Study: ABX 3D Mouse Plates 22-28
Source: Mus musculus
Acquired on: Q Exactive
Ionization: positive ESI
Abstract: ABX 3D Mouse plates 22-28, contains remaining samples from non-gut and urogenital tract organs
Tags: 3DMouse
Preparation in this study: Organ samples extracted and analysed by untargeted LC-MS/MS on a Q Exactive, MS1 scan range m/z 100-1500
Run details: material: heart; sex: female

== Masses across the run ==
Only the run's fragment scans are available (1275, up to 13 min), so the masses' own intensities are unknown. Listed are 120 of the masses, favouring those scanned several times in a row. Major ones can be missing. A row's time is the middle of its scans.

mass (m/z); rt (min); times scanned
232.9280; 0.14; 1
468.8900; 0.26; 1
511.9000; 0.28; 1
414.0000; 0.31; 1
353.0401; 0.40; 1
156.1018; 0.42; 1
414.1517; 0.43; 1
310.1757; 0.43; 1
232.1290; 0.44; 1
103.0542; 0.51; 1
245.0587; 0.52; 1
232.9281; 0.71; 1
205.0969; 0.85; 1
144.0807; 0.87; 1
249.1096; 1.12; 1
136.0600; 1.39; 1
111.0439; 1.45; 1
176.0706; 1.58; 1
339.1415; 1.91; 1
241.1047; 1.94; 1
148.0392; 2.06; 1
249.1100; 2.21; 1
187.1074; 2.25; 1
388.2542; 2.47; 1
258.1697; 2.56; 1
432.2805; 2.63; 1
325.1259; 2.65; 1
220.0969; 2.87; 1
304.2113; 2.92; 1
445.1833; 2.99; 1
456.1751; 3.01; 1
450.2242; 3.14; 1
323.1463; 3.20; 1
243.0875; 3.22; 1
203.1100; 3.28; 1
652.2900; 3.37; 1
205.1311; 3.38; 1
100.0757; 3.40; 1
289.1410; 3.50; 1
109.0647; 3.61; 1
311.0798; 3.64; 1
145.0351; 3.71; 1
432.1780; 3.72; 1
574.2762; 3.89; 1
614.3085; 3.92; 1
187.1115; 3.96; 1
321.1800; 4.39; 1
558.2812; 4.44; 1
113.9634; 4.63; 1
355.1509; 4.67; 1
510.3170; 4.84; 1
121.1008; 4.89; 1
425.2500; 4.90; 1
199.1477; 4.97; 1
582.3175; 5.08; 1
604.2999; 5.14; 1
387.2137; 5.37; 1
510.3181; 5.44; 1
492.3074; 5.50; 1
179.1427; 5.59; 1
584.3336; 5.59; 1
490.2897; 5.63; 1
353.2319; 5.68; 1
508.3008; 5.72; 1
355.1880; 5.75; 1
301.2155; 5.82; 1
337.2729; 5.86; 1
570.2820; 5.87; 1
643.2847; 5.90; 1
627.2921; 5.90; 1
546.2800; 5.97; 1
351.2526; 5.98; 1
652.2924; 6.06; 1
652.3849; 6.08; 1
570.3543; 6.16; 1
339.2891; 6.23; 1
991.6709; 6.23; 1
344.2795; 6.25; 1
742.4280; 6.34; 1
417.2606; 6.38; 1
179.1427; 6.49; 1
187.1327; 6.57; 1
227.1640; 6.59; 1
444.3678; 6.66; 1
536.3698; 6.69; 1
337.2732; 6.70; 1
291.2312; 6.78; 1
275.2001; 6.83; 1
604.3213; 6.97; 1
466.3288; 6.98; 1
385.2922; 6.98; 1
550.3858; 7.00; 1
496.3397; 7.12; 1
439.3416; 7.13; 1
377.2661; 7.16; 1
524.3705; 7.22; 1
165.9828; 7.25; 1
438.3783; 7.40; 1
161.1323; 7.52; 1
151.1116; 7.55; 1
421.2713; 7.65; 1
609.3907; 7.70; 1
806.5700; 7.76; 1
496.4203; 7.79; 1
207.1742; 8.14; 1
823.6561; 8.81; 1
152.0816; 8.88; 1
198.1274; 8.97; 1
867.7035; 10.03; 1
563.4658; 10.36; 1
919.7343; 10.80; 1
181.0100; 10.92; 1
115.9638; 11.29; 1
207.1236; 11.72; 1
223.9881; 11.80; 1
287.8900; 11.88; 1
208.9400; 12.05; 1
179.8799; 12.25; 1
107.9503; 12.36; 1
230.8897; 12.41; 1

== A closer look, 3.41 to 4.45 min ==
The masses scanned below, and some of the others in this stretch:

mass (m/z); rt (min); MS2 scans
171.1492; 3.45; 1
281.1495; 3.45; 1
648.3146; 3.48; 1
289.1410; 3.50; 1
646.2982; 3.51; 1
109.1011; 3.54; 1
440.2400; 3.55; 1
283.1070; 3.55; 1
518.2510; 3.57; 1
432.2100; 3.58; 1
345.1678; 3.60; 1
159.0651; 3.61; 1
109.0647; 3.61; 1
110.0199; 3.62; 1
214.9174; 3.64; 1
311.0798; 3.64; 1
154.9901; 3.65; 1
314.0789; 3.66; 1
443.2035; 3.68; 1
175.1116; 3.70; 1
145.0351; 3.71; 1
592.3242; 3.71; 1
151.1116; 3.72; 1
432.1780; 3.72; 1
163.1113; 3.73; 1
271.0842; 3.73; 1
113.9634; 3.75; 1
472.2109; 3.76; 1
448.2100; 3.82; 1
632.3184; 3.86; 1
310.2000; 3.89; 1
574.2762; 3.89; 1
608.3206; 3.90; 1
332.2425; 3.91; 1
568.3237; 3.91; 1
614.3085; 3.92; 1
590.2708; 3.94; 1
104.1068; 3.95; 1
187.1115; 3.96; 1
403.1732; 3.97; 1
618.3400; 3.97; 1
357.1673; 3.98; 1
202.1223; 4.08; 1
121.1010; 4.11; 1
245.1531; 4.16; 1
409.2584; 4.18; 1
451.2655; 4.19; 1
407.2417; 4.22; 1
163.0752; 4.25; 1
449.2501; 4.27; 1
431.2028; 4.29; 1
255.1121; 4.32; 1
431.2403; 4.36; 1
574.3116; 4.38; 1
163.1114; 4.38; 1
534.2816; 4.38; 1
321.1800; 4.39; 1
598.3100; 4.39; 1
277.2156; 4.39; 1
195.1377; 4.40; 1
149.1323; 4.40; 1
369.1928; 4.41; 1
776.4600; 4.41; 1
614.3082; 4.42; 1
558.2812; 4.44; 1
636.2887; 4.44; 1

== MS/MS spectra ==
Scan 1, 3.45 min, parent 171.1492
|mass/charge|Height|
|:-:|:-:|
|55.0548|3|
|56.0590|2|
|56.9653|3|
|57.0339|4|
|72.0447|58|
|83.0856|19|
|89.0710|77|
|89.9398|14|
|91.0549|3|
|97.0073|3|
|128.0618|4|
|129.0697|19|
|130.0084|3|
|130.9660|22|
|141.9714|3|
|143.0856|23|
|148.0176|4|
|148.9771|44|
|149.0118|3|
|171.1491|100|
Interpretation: Likely formula C9H18N2O ([M+H]+, ion C9H19N2O+). Confidence 0.86.
Ranked candidates for C9H18N2O [M+H]+:
- 3-Cyclohexyl-1,1-dimethylurea, CN(C)C(=O)NC1CCCCC1: 0.48
- other: 0.52
Fragment ions:
- 171.1491: C9H19N2O+ (precursor)
- 89.0710: C3H9N2O+ loss of C6H10
- 83.0856: C6H11+ loss of C3H8N2O
- 72.0447: C3H6NO+ loss of C6H13N
- 57.0339: C3H5O+
- 55.0548: C4H7+

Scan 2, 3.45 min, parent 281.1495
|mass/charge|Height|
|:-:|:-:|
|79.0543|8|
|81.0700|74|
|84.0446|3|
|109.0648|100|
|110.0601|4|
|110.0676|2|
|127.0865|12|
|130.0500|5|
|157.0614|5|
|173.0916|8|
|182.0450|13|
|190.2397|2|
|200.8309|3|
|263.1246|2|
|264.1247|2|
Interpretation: Candidate ion formulas, none certain: C14H21N2O4+, score 0.89. Top candidate: [M+H]+ of C14H20N2O4. Assuming C14H21N2O4+: assigned ions: 182.0450 C8H8NO4+, 173.0916 C7H13N2O3+, 157.0614 C6H9N2O3+, 130.0500 C5H8NO3+, 127.0865 C6H11N2O+, 110.0601 C6H8NO+, 109.0648 C7H9O+, 81.0700 C6H9+, 79.0543 C6H7+. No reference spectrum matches.

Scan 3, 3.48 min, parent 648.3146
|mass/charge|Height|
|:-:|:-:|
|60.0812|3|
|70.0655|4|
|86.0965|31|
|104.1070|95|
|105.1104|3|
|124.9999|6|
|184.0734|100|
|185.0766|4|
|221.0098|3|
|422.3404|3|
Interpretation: Small ions: 104.1070 C5H14NO+, 86.0965 C5H12N+. Commonly read as 104.1070 (choline), though other structures fit. Formula: undetermined. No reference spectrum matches.

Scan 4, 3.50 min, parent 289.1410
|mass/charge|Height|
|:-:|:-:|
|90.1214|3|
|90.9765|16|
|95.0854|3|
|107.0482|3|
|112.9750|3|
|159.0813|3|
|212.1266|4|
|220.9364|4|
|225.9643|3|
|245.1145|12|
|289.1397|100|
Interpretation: Tentative composition C15H22NaO4+.

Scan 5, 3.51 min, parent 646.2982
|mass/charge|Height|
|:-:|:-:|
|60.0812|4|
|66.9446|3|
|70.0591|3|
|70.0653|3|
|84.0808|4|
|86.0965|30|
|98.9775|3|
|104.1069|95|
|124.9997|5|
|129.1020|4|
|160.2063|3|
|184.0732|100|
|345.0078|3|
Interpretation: Small ions: 104.1069 C5H14NO+, 86.0965 C5H12N+. Commonly read as 104.1069 (choline), though other structures fit. Candidate ion formulas, none certain: C35H45NNaO9+, score 0.24. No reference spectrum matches.

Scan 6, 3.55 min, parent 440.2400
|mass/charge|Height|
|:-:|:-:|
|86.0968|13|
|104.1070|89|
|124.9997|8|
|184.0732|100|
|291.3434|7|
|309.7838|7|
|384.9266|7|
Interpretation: A weak lead: PC 11:0, C19H38NO8P, [M+H]+. Confidence 0.93.
Fragment ions:
- 184.0732: C5H15NO4P+
- 124.9997: C2H6O4P+
- 104.1070: C5H14NO+
- 86.0968: C5H12N+

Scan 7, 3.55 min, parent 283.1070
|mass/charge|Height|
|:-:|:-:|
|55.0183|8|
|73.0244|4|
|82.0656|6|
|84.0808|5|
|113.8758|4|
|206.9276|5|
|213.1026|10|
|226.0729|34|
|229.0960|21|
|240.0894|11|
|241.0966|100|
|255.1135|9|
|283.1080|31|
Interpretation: Tentative composition C16H15N2O3+. This ion alone may not settle the call. Confidence 0.85.
Fragment ions:
- 283.1080: C16H15N2O3+ (precursor)
- 255.1135: C15H15N2O2+ loss of CO
- 241.0966: C14H13N2O2+ loss of C2H2O
- 240.0894: C14H12N2O2+•
- 229.0960: C13H13N2O2+ loss of C3H2O
- 226.0729: C13H10N2O2+•
- 213.1026: C13H13N2O+ loss of C3H2O2
- 82.0656: C5H8N+
- 55.0183: C3H3O+

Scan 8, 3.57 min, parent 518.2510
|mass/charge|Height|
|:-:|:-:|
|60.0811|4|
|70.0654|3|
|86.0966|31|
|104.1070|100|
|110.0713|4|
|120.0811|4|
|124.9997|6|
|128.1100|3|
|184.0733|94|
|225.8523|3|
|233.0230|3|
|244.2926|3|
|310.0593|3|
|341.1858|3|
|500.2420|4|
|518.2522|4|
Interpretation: Tentative composition C24H41NO9P+. Confidence 0.69.
Fragment ions:
- 518.2522: C24H41NO9P+ (precursor)
- 500.2420: C24H39NO8P+ loss of H2O
- 184.0733: C5H15NO4P+
- 124.9997: C2H6O4P+
- 104.1070: C5H14NO+
- 86.0966: C5H12N+

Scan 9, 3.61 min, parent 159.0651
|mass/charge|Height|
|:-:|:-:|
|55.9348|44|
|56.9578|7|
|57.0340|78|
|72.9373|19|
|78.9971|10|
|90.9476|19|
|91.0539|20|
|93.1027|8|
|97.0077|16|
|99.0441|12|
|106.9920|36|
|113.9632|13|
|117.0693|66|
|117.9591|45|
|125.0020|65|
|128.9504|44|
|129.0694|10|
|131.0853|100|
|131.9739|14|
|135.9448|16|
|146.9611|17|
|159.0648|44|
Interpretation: Ion formula C7H11O4+; adduct and structure open. A better scan would help confirm this.

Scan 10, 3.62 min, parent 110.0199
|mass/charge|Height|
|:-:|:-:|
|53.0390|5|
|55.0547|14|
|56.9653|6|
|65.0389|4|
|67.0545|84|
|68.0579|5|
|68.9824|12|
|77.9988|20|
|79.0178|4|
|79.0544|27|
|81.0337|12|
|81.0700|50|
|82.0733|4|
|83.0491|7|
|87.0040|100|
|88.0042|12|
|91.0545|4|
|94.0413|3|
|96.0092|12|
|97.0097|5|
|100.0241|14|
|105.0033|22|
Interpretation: Reads as inorganic or metal-containing ion. A better scan would help confirm this. Confidence 0.89.

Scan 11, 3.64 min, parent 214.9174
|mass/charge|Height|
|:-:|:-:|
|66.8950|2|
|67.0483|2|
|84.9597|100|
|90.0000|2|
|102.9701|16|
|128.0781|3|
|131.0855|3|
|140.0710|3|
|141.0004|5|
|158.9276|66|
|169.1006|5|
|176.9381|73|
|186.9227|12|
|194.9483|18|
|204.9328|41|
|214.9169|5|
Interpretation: Reads as inorganic or metal-containing ion. Confidence 0.80.

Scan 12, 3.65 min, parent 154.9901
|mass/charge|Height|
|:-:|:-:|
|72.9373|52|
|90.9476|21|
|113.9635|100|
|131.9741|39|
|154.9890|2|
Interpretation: Reads as inorganic or metal-containing ion. Confidence 0.80.

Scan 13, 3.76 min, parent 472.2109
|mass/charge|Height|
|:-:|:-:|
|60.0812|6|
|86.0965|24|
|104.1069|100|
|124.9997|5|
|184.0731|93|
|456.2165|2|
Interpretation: Small ions: 104.1069 C5H14NO+, 86.0965 C5H12N+, 60.0812 C3H10N+. Commonly read as 104.1069 (choline), though other structures fit. Formula: undetermined. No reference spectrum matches.

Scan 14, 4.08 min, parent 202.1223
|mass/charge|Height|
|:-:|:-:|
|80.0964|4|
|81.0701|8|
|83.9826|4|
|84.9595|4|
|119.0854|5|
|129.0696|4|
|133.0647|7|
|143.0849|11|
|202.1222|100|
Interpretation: Ion formula C13H16NO+; adduct and structure open. Confidence 0.95.
Fragment ions:
- 202.1222: C13H16NO+ (precursor)
- 143.0849: C11H11+ loss of C2H5NO
- 133.0647: C9H9O+ loss of C4H7N
- 129.0696: C10H9+ loss of C3H7NO
- 119.0854: C9H11+ loss of C4H5NO
- 81.0701: C6H9+

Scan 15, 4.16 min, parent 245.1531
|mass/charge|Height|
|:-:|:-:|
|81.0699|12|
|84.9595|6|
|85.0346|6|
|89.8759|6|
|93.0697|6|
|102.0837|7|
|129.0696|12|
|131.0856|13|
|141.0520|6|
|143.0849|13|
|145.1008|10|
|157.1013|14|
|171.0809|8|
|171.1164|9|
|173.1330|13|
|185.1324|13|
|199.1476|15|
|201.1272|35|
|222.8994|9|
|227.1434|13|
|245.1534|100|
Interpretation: Ion formula C16H21O2+; adduct and structure open. Confidence 1.00.
Fragment ions:
- 245.1534: C16H21O2+ (precursor)
- 227.1434: C16H19O+ loss of H2O
- 201.1272: C14H17O+ loss of C2H4O
- 199.1476: C15H19+ loss of CH2O2
- 185.1324: C14H17+ loss of C2H4O2
- 173.1330: C13H17+ loss of C3H4O2
- 171.1164: C13H15+ loss of C3H6O2
- 171.0809: C12H11O+ loss of C4H10O
- 157.1013: C12H13+ loss of C4H8O2
- 145.1008: C11H13+
- 143.0849: C11H11+
- 131.0856: C10H11+
- 129.0696: C10H9+
- 93.0697: C7H9+
- 81.0699: C6H9+

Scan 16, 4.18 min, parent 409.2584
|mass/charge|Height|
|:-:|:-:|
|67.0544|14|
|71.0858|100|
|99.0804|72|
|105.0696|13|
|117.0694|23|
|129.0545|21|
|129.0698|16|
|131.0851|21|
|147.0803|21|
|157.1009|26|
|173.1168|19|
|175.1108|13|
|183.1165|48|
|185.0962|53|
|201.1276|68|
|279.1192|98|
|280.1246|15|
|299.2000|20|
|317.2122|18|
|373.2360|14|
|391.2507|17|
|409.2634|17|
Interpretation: Ion formula C23H37O6+; adduct and structure open. Confidence 1.00.
Fragment ions:
- 373.2360: C23H33O4+ loss of 2 H2O
- 317.2122: C20H29O3+ loss of C3H8O3
- 299.2000: C20H27O2+
- 201.1276: C14H17O+
- 185.0962: C13H13O+
- 183.1165: C14H15+
- 175.1108: C12H15O+
- 173.1168: C9H17O3+
- 157.1009: C12H13+
- 147.0803: C10H11O+
- 131.0851: C10H11+
- 129.0698: C10H9+
- 129.0545: C6H9O3+
- 117.0694: C9H9+
- 105.0696: C8H9+
- 99.0804: C6H11O+
- 71.0858: C5H11+
- 67.0544: C5H7+

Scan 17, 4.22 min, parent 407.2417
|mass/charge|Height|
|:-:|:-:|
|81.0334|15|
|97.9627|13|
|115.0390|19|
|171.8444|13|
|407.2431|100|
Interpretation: Tentative composition C23H35O6+. A better scan would help confirm this. Confidence 0.85.
Fragment ions:
- 407.2431: C23H35O6+ (precursor)
- 115.0390: C5H7O3+
- 81.0334: C5H5O+

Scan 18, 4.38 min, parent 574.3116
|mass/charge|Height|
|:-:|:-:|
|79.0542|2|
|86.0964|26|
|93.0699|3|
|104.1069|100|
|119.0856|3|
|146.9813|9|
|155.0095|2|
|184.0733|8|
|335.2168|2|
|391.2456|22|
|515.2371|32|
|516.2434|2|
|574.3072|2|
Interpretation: A weak lead: LPC 18:2;O2, C26H50NO9P, [M+Na]+. Confidence 0.79.
Fragment ions:
- 574.3072: C26H50NNaO9P+ (precursor)
- 515.2371: C23H41NaO9P+ loss of C3H9N
- 391.2456: C21H36NaO5+
- 146.9813: C2H5NaO4P+
- 104.1069: C5H14NO+
- 86.0964: C5H12N+

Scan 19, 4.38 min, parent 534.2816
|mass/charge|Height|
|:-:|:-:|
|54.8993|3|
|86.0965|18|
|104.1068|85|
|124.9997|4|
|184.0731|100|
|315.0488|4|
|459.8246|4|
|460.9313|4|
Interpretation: Candidate ion formulas, none certain: C25H45NO9P+, score 0.70; C30H41NNaO6+, score 0.09. Top candidate: [M+H]+ of C25H44NO9P. Assuming C25H45NO9P+: assigned product ions: 184.0731 C5H15NO4P+, 124.9997 C2H6O4P+, 104.1068 C5H14NO+, 86.0965 C5H12N+. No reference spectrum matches.

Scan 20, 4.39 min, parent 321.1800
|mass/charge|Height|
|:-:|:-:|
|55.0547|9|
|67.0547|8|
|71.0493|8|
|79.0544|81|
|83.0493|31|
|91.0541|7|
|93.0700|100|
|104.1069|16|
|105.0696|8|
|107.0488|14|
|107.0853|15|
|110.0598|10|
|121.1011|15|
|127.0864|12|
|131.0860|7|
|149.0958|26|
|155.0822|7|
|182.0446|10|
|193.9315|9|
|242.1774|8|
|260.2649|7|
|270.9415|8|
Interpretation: Candidate ion formulas, none certain: C17H25N2O4+, score 0.59. Assuming C17H25N2O4+: assigned product ions: 182.0446 C8H8NO4+, 155.0822 C7H11N2O2+, 149.0958 C10H13O+, 131.0860 C10H11+, 127.0864 C6H11N2O+, 121.1011 C9H13+, 110.0598 C6H8NO+, 107.0853 C8H11+, 107.0488 C7H7O+, 105.0696 C8H9+, 104.1069 C5H14NO+, 93.0700 C7H9+, 91.0541 C7H7+, 83.0493 C5H7O+, 79.0544 C6H7+, 71.0493 C4H7O+, 67.0547 C5H7+, 55.0547 C4H7+. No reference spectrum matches.

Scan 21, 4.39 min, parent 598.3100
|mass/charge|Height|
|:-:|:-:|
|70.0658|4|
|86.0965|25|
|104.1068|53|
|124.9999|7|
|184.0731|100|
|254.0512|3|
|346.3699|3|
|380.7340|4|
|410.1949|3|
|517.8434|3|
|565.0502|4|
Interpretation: Tentative composition C28H50NNaO9P+. Confidence 0.89. Likely class: Glycerophospholipids. This ion alone may not settle the call.
Fragment ions:
- 104.1068: C5H14NO+
- 86.0965: C5H12N+

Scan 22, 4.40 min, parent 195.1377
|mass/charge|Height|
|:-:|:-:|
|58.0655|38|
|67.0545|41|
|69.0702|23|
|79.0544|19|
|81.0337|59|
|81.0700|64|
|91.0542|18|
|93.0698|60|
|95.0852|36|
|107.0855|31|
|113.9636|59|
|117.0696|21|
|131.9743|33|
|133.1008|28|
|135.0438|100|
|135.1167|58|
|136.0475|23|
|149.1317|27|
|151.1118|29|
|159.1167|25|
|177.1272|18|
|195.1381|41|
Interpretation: Ion formula C12H19O2+; adduct and structure open. Confidence 1.00.
Fragment ions:
- 195.1381: C12H19O2+ (precursor)
- 177.1272: C12H17O+ loss of H2O
- 159.1167: C12H15+ loss of 2 H2O
- 151.1118: C10H15O+ loss of C2H4O
- 149.1317: C11H17+ loss of CH2O2
- 135.1167: C10H15+ loss of C2H4O2
- 133.1008: C10H13+ loss of C2H6O2
- 117.0696: C9H9+
- 107.0855: C8H11+ loss of C4H8O2
- 95.0852: C7H11+
- 93.0698: C7H9+
- 91.0542: C7H7+
- 81.0700: C6H9+
- 81.0337: C5H5O+
- 79.0544: C6H7+
- 69.0702: C5H9+
- 67.0545: C5H7+

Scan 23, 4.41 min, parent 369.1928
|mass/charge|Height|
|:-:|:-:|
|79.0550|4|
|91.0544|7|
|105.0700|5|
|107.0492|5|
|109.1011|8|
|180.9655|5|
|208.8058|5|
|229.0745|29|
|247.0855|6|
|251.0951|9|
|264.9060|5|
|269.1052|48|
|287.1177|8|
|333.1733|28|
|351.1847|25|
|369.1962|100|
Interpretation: Small ions: 109.1011 C8H13+, 107.0492 C7H7O+, 105.0700 C8H9+, 91.0544 C7H7+. Candidate ion formulas, none certain: C16H33O7S+, score 0.17. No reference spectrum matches.

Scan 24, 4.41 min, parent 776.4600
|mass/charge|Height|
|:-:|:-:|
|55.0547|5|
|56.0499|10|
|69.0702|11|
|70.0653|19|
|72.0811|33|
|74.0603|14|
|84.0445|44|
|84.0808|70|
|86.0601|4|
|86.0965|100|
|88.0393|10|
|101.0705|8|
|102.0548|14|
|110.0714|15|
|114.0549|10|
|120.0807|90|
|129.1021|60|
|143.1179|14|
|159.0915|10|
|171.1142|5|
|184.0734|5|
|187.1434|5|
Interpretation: Small ions: 159.0915 C10H11N2+, 143.1179 C7H15N2O+, 129.1021 C6H13N2O+, 120.0807 C8H10N+, 114.0549 C5H8NO2+, 110.0714 C5H8N3+, 102.0548 C4H8NO2+, 101.0705 C4H9N2O+, 88.0393 C3H6NO2+, 86.0965 C5H12N+, 84.0808 C5H10N+, 84.0445 C4H6NO+, 74.0603 C3H8NO+, 72.0811 C4H10N+, 70.0653 C4H8N+, 69.0702 C5H9+, 56.0499 C3H6N+, 55.0547 C4H7+. Commonly read as 120.0807 (phenylalanine immonium), 110.0714 (histidine immonium), 84.0808 (lysine or pipecolate immonium), though other structures fit. Formula: undetermined. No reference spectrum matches.

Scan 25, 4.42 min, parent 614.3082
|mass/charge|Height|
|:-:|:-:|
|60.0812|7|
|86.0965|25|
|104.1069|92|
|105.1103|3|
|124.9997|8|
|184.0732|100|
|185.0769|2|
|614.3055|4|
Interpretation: Tentative composition C30H49NO10P+. Confidence 0.90.
Fragment ions:
- 614.3055: C30H49NO10P+ (precursor)
- 184.0732: C5H15NO4P+
- 124.9997: C2H6O4P+
- 104.1069: C5H14NO+
- 86.0965: C5H12N+
- 60.0812: C3H10N+

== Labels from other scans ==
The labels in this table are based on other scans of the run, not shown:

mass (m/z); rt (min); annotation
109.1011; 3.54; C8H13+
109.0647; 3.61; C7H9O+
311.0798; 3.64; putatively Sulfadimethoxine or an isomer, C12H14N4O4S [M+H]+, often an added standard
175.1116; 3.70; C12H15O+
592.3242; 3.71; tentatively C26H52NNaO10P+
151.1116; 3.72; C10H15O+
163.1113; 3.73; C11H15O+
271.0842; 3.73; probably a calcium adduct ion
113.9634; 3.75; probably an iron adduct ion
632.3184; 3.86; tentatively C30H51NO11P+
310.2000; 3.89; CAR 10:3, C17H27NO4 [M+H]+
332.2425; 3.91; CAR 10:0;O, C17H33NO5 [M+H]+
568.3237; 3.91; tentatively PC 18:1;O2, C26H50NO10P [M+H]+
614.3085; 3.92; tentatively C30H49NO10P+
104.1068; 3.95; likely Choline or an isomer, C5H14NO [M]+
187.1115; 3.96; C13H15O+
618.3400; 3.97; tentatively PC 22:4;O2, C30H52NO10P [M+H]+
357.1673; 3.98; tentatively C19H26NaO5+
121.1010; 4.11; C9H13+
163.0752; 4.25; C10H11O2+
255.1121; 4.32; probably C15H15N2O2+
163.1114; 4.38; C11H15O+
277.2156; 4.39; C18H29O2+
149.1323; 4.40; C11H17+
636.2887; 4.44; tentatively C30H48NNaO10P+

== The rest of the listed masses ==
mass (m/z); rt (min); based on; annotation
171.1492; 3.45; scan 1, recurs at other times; probably C9H18N2O [M+H]+ (perhaps background, or a peak's tail)
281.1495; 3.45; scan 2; not assigned
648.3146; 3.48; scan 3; not assigned
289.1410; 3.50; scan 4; tentatively C15H22NaO4+
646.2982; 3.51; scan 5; not assigned
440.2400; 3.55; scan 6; tentatively PC 11:0, C19H38NO8P [M+H]+
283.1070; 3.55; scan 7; tentatively C16H15N2O3+
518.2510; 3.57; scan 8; tentatively C24H41NO9P+
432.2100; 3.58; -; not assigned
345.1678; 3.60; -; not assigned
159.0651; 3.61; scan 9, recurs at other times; probably C7H11O4+ (perhaps background, or a peak's tail)
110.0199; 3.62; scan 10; probably an inorganic or metal-containing ion
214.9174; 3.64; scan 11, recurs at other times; probably an inorganic or metal-containing ion (perhaps background, or a peak's tail)
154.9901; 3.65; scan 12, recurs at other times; probably an inorganic or metal-containing ion (perhaps background, or a peak's tail)
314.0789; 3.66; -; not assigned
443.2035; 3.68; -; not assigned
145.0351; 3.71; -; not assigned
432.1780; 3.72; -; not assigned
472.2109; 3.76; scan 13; not assigned
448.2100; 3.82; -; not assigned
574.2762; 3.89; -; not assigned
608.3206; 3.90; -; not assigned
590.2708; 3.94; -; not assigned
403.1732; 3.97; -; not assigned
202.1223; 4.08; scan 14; C13H16NO+
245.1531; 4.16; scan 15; C16H21O2+
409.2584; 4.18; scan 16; C23H37O6+
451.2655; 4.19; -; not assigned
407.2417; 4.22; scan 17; tentatively C23H35O6+
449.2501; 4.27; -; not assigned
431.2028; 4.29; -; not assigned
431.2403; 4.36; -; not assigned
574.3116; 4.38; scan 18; tentatively LPC 18:2;O2, C26H50NO9P [M+Na]+
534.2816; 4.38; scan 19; not assigned
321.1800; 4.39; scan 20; not assigned
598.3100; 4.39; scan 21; tentatively C28H50NNaO9P+
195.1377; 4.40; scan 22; C12H19O2+
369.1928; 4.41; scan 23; not assigned
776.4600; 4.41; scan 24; not assigned
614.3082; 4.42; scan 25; tentatively C30H49NO10P+
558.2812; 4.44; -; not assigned